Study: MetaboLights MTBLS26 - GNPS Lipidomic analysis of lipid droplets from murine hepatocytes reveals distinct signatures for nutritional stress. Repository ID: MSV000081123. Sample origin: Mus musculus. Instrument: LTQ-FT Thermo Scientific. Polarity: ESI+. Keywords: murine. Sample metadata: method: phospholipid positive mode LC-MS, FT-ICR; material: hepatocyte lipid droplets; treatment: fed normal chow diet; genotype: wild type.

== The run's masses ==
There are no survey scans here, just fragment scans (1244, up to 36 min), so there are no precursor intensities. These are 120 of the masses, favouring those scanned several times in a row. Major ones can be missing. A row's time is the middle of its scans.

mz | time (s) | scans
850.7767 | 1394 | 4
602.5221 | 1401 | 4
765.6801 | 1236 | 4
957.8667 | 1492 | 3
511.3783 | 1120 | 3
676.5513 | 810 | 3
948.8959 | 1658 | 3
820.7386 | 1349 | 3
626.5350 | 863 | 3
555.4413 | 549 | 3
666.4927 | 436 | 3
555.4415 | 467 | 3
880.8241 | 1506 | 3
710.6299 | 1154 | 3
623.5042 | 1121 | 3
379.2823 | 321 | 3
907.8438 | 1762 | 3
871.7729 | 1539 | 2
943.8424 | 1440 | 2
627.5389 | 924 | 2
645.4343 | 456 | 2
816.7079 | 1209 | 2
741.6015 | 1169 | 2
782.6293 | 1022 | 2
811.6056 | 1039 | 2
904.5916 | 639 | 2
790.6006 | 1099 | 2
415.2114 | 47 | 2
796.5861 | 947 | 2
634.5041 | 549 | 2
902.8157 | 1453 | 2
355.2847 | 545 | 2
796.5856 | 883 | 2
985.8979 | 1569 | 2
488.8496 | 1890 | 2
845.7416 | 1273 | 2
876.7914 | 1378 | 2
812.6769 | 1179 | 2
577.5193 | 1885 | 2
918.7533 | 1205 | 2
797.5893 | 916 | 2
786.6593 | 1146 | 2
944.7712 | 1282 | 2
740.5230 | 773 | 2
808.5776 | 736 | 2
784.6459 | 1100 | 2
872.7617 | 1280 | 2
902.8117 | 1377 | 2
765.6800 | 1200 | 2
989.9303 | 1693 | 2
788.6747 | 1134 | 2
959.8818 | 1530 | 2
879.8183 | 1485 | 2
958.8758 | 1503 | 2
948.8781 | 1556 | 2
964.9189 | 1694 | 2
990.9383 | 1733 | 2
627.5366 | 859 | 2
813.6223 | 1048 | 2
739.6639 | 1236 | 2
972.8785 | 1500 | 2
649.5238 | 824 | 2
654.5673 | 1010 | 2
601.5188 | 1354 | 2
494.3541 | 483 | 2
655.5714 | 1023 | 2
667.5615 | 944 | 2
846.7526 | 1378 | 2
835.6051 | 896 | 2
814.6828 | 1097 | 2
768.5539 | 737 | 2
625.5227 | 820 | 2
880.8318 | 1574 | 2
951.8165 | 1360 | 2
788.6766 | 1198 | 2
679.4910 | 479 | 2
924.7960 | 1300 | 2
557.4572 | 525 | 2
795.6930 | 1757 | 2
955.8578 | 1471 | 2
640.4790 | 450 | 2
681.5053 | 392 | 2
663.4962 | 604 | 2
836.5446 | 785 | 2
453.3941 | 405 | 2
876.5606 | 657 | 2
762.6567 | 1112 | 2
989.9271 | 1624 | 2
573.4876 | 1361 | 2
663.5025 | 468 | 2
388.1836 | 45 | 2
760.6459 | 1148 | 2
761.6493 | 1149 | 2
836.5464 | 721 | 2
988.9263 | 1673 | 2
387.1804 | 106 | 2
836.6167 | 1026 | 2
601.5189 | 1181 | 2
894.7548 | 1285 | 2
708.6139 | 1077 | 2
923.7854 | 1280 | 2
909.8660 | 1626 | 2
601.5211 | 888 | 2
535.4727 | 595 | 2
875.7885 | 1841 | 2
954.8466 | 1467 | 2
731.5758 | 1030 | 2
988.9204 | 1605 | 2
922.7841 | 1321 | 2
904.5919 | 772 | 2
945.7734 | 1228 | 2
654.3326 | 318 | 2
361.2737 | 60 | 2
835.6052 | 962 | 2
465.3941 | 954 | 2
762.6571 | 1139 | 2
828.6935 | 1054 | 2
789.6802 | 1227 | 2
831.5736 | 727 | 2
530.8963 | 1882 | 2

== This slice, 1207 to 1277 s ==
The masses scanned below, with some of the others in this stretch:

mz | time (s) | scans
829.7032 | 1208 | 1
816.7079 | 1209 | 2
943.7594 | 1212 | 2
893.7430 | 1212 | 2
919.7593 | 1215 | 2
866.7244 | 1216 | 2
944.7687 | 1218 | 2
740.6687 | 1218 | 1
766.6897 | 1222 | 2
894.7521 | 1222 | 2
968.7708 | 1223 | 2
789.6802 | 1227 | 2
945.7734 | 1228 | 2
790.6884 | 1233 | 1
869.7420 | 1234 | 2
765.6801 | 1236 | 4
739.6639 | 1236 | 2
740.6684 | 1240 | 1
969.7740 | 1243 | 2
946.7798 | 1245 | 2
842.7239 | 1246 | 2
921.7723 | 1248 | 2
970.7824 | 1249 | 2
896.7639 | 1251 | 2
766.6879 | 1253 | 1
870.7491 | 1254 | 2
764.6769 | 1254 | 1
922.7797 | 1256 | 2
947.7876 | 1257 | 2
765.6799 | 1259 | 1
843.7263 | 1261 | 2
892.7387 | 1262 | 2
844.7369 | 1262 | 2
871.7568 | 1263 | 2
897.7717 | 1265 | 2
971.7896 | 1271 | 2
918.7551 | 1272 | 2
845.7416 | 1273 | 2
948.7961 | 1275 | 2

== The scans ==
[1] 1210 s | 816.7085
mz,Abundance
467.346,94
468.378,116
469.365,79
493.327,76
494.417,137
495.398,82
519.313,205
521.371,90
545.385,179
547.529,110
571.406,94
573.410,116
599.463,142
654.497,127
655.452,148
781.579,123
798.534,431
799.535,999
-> Best ion formula, uncertain: C51H94NO6+. Much of the strong signal is not assigned to this ion.

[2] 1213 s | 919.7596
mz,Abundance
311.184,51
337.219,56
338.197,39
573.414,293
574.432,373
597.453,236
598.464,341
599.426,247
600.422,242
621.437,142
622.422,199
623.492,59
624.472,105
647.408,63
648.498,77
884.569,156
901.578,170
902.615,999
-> Best ion formula, uncertain: C59H100NO6+. What was isolated is the M+1 isotope of that ion. Estimated probability 0.70.

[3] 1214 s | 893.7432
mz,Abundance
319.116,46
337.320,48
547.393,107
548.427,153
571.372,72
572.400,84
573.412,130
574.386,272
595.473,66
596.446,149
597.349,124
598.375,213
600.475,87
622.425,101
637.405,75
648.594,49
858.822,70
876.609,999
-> Best ion formula, uncertain: C57H98NO6+. What was isolated is the M+1 isotope of that ion.

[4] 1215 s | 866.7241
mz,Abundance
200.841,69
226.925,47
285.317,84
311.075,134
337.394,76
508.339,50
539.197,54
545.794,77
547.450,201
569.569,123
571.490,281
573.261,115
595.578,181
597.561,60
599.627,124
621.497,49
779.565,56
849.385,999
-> Best ion formula, uncertain: C55H96NO6+. Much of the strong signal is not assigned to this ion.

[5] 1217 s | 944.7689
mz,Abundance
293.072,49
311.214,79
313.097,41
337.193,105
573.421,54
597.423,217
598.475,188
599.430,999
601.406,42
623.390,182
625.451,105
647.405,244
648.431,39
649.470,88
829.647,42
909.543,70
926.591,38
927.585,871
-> Best ion formula, uncertain: C61H102NO6+. This scan alone may not settle the call. Much of the strong signal is not assigned to this ion.

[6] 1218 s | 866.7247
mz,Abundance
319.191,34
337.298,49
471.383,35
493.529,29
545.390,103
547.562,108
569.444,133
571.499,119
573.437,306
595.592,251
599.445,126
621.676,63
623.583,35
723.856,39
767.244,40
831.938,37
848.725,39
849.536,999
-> Best ion formula, uncertain: C55H96NO6+. Much of the strong signal is not assigned to this ion.

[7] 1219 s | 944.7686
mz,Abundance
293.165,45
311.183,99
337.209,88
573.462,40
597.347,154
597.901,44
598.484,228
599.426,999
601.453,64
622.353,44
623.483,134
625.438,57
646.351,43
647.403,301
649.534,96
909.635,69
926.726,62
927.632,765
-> Best ion formula, uncertain: C61H102NO6+. This scan alone may not settle the call. Much of the strong signal is not assigned to this ion.

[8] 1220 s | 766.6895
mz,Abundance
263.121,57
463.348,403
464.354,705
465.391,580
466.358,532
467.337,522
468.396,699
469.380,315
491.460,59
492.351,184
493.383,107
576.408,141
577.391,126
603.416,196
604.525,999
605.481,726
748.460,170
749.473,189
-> Best ion formula, uncertain: C47H92NO6+. Much of the strong signal is not assigned to this ion.

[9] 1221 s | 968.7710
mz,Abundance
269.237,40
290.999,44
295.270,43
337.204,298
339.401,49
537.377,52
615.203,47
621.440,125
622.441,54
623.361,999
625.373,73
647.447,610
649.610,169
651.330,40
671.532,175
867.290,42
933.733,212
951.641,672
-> Best ion formula, uncertain: C63H102NO6+. Much of the strong signal is not assigned to this ion.

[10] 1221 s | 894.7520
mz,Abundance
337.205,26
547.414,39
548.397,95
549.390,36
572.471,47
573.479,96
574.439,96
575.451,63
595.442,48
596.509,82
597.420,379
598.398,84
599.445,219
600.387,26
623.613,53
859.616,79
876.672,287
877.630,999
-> Best ion formula, uncertain: C57H100NO6+. Much of the strong signal is not assigned to this ion.

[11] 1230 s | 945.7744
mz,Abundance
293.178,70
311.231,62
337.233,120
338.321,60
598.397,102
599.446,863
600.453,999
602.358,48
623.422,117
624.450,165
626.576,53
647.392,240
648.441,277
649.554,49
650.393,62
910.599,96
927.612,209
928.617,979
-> Best ion formula, uncertain: C61H102NO6+.

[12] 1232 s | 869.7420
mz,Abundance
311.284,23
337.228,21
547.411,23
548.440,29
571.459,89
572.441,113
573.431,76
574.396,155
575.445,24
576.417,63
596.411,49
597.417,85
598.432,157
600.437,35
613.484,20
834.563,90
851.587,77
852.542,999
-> Best ion formula, uncertain: C55H98NO6+. What was isolated is the M+1 isotope of that ion.

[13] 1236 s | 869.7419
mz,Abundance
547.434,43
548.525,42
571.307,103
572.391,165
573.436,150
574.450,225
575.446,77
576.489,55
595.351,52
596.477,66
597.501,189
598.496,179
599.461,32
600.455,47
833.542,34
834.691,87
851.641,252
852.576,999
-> Best ion formula, uncertain: C55H98NO6+. What was isolated is the M+1 isotope of that ion.

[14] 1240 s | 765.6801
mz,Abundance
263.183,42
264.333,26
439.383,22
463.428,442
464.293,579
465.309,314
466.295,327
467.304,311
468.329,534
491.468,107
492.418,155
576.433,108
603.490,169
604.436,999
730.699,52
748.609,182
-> Best ion formula, uncertain: C47H90NO6+. What was isolated is the M+1 isotope of that ion.

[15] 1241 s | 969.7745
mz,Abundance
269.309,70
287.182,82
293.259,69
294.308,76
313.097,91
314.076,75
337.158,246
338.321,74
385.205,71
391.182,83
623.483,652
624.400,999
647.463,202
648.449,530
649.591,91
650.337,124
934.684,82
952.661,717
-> Best ion formula, uncertain: C63H102NO6+. What was isolated is the M+1 isotope of that ion.

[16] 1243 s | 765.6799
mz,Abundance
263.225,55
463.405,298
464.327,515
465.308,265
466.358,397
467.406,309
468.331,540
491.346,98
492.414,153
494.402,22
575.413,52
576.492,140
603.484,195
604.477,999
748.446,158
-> Best ion formula, uncertain: C47H90NO6+. What was isolated is the M+1 isotope of that ion.

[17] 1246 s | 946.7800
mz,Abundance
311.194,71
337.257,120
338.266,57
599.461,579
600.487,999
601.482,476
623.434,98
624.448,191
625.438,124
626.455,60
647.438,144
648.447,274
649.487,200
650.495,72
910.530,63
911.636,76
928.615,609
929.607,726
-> Best ion formula, uncertain: C61H102NO6+.

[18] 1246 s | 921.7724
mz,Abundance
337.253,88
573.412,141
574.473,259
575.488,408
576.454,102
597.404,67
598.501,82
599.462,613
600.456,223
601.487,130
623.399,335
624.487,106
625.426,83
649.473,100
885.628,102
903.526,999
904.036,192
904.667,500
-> Best ion formula, uncertain: C59H102NO6+. What was isolated is the M+1 isotope of that ion.

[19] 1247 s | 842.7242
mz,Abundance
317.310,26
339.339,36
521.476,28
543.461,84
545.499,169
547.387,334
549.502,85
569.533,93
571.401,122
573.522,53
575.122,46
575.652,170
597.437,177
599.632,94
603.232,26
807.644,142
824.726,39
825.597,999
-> Best ion formula, uncertain: C53H96NO6+. Much of the strong signal is not assigned to this ion.

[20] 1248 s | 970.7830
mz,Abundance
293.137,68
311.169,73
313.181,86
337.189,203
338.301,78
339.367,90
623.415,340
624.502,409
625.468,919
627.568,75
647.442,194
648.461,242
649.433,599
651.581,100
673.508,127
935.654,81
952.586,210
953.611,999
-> Best ion formula, uncertain: C63H104NO6+. Estimated probability 0.74.
Peaks: 293.137 = C16H21O5+; 313.181 = C20H25O3+; 624.502 = C40H66NO4+; 627.568 = C42H75O3+; 648.461 = C41H62NO5+

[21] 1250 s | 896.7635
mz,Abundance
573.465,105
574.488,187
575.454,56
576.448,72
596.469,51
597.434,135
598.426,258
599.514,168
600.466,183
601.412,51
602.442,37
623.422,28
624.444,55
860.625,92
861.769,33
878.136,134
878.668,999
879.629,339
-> Best ion formula, uncertain: C57H102NO6+. This scan alone may not settle the call. Much of the strong signal is not assigned to this ion.

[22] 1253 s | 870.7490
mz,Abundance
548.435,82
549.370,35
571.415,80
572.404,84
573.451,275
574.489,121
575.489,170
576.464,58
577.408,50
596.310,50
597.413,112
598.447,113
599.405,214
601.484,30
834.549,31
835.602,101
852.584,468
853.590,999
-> Best ion formula, uncertain: C55H98NO6+. What was isolated is the M+2 isotope of that ion.

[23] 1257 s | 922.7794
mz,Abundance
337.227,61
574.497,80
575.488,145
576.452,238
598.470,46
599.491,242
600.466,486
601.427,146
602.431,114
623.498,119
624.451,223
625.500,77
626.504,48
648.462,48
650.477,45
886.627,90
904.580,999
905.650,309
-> Best ion formula, uncertain: C59H104NO6+. Much of the strong signal is not assigned to this ion.

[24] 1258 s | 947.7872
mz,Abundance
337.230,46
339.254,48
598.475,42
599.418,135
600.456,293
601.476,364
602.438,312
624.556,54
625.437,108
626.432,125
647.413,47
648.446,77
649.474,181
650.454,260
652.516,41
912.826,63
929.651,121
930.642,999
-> Best ion formula, uncertain: C61H104NO6+. What was isolated is the M+1 isotope of that ion. Estimated probability 0.72.

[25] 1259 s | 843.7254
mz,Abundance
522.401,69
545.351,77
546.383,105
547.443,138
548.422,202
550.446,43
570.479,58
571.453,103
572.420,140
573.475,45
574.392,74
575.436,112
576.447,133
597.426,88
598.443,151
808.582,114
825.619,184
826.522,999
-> Best ion formula, uncertain: C53H96NO6+. What was isolated is the M+1 isotope of that ion.

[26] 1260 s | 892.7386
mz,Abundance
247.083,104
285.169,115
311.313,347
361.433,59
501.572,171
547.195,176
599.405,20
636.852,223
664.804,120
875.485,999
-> Best ion formula, uncertain: C57H98NO6+. Much of the strong signal is not assigned to this ion.

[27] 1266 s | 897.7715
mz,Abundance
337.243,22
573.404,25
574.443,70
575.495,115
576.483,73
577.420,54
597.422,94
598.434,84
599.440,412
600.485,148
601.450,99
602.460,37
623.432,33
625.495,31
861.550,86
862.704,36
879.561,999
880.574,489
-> Best ion formula, uncertain: C57H102NO6+. What was isolated is the M+1 isotope of that ion.

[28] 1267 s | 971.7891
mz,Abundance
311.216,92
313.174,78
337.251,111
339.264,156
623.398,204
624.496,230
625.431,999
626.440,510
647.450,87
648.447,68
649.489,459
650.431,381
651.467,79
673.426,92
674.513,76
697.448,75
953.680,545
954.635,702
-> Best ion formula, uncertain: C63H104NO6+. What was isolated is the M+1 isotope of that ion. Estimated probability 0.72.

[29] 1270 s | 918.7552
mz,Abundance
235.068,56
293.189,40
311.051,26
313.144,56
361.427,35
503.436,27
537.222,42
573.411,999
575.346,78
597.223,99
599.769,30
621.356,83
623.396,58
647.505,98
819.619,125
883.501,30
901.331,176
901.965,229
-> Best ion formula, uncertain: C59H100NO6+.
Peaks: 313.144 = C19H21O4+; 573.411 = C35H57O6+; 647.505 = C43H67O4+

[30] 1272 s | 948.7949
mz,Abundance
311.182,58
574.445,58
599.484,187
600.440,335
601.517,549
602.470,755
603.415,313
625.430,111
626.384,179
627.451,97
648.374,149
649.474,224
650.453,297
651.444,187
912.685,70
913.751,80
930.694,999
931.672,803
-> Best ion formula, uncertain: C61H106NO6+. Much of the strong signal is not assigned to this ion.

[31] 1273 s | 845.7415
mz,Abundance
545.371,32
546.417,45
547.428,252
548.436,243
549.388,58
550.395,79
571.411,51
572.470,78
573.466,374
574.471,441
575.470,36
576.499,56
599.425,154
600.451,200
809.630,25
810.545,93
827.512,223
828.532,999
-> Best ion formula, uncertain: C53H98NO6+. What was isolated is the M+1 isotope of that ion.

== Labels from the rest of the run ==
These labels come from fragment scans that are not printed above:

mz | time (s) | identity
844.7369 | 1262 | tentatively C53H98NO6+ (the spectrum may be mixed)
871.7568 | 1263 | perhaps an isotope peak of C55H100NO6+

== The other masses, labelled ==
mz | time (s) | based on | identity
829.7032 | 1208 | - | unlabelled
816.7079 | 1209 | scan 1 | tentatively C51H94NO6+ (the spectrum may be mixed)
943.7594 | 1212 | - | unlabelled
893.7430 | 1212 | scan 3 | perhaps an isotope peak of C57H98NO6+
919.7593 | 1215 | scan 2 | perhaps an isotope peak of C59H100NO6+
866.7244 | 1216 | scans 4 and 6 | tentatively C55H96NO6+ (the spectrum may be mixed)
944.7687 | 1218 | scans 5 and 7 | tentatively C61H102NO6+ (the spectrum may be mixed)
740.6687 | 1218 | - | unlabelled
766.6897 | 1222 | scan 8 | tentatively C47H92NO6+ (the spectrum may be mixed)
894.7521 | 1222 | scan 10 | tentatively C57H100NO6+ (the spectrum may be mixed)
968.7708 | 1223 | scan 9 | tentatively C63H102NO6+ (the spectrum may be mixed)
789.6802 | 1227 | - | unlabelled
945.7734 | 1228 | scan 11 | perhaps an isotope peak of C61H102NO6+
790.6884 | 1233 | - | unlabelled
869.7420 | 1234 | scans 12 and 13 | perhaps an isotope peak of C55H98NO6+
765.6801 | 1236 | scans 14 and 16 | perhaps an isotope peak of C47H90NO6+
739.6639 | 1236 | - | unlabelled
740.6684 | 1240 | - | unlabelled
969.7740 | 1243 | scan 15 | perhaps an isotope peak of C63H102NO6+
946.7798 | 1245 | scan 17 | perhaps an isotope peak of C61H102NO6+
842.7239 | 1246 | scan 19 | tentatively C53H96NO6+ (the spectrum may be mixed)
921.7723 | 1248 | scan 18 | perhaps an isotope peak of C59H102NO6+
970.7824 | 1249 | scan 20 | tentatively C63H104NO6+
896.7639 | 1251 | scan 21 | tentatively C57H102NO6+ (the spectrum may be mixed)
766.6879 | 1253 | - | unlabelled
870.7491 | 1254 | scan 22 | perhaps an isotope peak of C55H98NO6+
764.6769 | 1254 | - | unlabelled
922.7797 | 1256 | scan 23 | tentatively C59H104NO6+ (the spectrum may be mixed)
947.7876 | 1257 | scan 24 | perhaps an isotope peak of C61H104NO6+
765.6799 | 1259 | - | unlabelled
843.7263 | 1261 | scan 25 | perhaps an isotope peak of C53H96NO6+
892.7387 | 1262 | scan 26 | tentatively C57H98NO6+ (the spectrum may be mixed)
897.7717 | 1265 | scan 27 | perhaps an isotope peak of C57H102NO6+
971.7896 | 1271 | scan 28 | perhaps an isotope peak of C63H104NO6+
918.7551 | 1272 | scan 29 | tentatively C59H100NO6+
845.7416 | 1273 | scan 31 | perhaps an isotope peak of C53H98NO6+
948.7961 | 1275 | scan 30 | tentatively C61H106NO6+ (the spectrum may be mixed)